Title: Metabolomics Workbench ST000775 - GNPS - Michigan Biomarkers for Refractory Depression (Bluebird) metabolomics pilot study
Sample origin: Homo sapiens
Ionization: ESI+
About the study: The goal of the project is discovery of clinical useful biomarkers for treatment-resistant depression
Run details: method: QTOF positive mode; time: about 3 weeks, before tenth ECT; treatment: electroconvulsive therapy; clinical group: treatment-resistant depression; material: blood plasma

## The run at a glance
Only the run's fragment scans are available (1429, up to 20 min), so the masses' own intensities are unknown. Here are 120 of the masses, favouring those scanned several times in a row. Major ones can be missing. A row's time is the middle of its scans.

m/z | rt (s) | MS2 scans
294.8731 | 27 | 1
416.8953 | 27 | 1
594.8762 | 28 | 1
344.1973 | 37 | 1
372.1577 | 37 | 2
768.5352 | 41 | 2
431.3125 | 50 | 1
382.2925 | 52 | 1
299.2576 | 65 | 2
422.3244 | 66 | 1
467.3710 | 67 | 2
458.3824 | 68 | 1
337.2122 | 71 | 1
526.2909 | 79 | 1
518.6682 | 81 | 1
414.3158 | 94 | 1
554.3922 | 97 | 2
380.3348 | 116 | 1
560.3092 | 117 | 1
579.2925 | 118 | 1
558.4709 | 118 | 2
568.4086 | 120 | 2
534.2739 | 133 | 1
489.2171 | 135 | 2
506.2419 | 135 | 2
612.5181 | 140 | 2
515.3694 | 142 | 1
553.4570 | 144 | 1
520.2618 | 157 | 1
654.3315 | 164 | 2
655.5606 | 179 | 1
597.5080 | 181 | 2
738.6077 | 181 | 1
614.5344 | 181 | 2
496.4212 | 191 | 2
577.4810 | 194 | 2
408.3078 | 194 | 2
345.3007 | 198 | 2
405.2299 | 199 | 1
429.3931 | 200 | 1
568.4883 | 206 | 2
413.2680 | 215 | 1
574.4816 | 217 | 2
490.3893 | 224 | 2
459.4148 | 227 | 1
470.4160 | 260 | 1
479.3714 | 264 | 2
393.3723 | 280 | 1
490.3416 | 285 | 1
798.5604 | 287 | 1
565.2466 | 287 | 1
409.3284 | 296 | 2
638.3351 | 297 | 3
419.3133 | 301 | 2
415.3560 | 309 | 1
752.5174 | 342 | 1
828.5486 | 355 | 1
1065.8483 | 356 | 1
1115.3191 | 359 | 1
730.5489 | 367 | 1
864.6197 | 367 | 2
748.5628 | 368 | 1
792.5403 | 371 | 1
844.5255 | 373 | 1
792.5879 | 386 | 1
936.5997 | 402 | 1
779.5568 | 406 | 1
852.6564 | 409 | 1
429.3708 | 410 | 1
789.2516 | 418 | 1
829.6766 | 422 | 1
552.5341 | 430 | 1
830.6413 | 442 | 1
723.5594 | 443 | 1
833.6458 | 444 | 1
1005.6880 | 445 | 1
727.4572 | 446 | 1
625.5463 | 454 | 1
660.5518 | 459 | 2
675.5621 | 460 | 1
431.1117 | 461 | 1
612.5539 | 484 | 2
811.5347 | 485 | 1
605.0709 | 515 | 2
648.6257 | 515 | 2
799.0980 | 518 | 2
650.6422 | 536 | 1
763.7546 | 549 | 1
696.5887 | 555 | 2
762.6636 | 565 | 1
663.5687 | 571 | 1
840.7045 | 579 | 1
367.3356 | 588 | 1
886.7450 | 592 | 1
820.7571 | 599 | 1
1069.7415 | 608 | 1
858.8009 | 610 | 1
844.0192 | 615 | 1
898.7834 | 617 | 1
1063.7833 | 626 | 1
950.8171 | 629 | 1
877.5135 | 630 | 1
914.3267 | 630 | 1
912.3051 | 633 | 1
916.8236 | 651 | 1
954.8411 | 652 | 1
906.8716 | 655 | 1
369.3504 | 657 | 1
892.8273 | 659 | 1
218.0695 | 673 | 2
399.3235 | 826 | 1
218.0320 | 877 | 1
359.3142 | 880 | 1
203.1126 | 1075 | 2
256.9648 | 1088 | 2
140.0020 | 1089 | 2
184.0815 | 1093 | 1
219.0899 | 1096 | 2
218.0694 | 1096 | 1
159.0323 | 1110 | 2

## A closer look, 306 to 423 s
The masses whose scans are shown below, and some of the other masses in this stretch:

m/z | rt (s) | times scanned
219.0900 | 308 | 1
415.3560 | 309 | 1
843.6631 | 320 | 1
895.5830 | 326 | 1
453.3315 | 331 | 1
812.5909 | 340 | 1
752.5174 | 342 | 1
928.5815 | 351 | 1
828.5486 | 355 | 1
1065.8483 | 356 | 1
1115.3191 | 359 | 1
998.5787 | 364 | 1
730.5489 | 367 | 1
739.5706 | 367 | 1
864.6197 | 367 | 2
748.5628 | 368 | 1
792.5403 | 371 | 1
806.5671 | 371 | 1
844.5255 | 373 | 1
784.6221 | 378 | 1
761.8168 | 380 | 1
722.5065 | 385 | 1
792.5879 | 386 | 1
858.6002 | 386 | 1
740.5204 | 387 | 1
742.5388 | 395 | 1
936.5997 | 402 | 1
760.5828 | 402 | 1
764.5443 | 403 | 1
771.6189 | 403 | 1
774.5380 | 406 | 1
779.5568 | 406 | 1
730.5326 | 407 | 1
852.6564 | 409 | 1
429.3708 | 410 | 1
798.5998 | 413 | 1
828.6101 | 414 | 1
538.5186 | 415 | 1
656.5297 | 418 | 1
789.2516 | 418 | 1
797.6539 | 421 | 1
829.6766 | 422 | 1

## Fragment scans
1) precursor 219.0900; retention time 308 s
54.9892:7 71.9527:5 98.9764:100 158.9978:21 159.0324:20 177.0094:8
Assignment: Reads as metal adduct ion.

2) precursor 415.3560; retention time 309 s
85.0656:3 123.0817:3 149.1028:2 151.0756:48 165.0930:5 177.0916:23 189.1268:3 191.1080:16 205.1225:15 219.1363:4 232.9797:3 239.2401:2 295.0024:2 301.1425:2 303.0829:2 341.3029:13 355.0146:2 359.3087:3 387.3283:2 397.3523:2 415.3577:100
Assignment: Composition C28H47O2+; not identified further.
Candidates for C28H46O2 [M+H]+, with the chance of each:
  CC(C)=CCCC(C)CCCC(C)CCCC1(C)CCc2cc(O)c(C)c(C)c2O1 (0.19)
  CC(C)=CCCC(C)CCCC(C)CCCC1(C)CCc2c(C)c(O)cc(C)c2O1 (0.12)
  other (0.69)
Peaks:
  85.0656: C5H9O+
  123.0817: C8H11O+
  151.0756: C9H11O2+
  177.0916: C11H13O2+
  189.1268: C13H17O+
  191.1080: C12H15O2+
  205.1225: C13H17O2+
  387.3283: C26H43O2+
  415.3577: C28H47O2+ precursor

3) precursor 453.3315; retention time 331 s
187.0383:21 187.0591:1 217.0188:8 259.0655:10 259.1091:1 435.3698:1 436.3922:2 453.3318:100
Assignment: Tentative composition C28H46NaO3+. Another ion of the same compound would help confirm this.

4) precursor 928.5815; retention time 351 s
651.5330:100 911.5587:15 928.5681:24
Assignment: A weak lead: PI 40:6, C49H83O13P, [M+NH4]+.

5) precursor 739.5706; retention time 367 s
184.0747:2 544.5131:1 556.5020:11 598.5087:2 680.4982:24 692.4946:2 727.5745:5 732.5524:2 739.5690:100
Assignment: C40H81N2NaO6P+; most likely C40H81N2O6P as [M+Na]+. No structure assigned. Likely class: Sphingolipids.
Peaks:
  680.4982: C37H72NNaO6P+
  739.5690: C40H81N2NaO6P+ precursor

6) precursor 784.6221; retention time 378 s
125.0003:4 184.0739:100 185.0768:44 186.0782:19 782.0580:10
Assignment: Precursor ion composition C45H87NO7P+; no structure assigned.
Peaks:
  125.0003: C2H6O4P+
  184.0739: C5H15NO4P+

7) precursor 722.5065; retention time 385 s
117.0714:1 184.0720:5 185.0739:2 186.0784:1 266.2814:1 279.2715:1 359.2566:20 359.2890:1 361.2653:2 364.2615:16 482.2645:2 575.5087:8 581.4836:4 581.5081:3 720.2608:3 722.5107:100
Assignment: Composition C41H73NO7P+; not identified further. Likely class: Glycerophospholipids.
Peaks:
  359.2566: C23H35O3+
  364.2615: C18H39NO4P+
  581.5081: C36H70O3P+
  722.5107: C41H73NO7P+ precursor

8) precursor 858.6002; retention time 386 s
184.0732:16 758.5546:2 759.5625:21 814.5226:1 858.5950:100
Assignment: Lipid: PC 42:8 (C50H84NO8P, [M+H]+).
Peaks:
  184.0732: C5H15NO4P+
  858.5950: C50H85NO8P+ precursor

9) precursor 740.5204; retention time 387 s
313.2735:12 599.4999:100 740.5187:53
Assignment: Composition C41H75NO8P+; not identified further. Likely class: Glycerophospholipids.
Peaks:
  313.2735: C19H37O3+
  740.5187: C41H75NO8P+ precursor

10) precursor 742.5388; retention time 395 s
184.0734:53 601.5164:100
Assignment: Composition C41H77NO8P+; not identified further.
Peaks:
  184.0734: C5H15NO4P+

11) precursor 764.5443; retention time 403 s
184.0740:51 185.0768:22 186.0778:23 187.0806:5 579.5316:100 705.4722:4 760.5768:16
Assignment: Fragments are those of a phosphatidylserine. Mass fits PS 34:0, C40H78NO10P, as [M+H]+.
Peaks:
  186.0778: C8H12NO4+
  705.4722: C37H70O10P+

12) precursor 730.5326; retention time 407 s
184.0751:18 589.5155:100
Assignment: Tentative composition C40H77NO8P+.
Peaks:
  184.0751: C12H10NO+

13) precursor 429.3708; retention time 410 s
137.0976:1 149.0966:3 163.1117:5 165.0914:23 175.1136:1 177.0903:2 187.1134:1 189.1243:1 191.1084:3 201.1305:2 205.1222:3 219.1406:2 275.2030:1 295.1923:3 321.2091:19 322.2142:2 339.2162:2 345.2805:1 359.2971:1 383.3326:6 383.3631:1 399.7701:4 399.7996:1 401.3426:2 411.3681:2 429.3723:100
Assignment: Composition C29H49O2+; not identified further.
Peaks:
  149.0966: C10H13O+
  163.1117: C11H15O+
  165.0914: C10H13O2+
  177.0903: C11H13O2+
  187.1134: C13H15O+
  191.1084: C12H15O2+
  205.1222: C13H17O2+
  275.2030: C18H27O2+
  345.2805: C23H37O2+
  359.2971: C24H39O2+
  383.3326: C27H43O+
  401.3426: C27H45O2+
  429.3723: C29H49O2+ precursor

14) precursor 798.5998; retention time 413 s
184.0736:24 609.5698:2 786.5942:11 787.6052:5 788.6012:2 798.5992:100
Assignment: Composition C45H85NO8P+; not identified further.
Peaks:
  184.0736: C5H15NO4P+
  798.5992: C45H85NO8P+ precursor

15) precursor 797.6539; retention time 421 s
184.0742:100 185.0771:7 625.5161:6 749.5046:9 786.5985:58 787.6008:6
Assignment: Composition C46H90N2O6P+; not identified further. Likely class: Sphingolipids.
Peaks:
  184.0742: C5H15NO4P+

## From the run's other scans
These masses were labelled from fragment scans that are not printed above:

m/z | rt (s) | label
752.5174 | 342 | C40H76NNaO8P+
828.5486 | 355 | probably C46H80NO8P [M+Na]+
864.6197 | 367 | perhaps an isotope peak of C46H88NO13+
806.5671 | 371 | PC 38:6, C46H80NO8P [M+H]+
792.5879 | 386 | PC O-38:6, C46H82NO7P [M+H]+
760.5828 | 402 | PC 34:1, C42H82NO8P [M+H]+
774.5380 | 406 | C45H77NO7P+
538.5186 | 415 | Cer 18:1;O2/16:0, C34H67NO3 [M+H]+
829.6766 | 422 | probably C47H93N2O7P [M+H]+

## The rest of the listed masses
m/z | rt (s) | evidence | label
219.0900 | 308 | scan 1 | probably a metal adduct ion
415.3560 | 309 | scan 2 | C28H47O2+
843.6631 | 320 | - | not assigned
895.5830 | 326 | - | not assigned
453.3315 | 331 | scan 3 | tentatively C28H46NaO3+
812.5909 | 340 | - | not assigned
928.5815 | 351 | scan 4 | tentatively PI 40:6, C49H83O13P [M+NH4]+
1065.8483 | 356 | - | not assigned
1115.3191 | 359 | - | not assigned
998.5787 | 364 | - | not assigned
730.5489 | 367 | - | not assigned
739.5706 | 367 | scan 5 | probably C40H81N2O6P [M+Na]+
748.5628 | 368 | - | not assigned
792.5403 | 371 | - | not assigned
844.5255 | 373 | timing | probably [M+K]+ of the molecule that gives 806.5671 (PC 38:6)
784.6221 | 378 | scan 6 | C45H87NO7P+
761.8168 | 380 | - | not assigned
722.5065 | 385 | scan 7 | C41H73NO7P+
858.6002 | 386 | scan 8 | PC 42:8, C50H84NO8P [M+H]+
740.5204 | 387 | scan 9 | C41H75NO8P+
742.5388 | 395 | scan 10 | C41H77NO8P+
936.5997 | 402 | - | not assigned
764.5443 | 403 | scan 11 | PS 34:0, C40H78NO10P [M+H]+
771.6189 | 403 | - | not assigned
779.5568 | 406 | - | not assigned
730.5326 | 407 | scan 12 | tentatively C40H77NO8P+
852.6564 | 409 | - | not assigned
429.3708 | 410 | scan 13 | C29H49O2+
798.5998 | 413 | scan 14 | C45H85NO8P+
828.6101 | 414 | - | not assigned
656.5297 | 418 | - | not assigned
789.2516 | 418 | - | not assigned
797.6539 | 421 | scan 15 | C46H90N2O6P+

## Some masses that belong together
- At 371 s, 2 masses probably come from one molecule, PC 38:6 (C46H80NO8P): 806.5671 [M+H]+ and 844.5255 [M+K]+.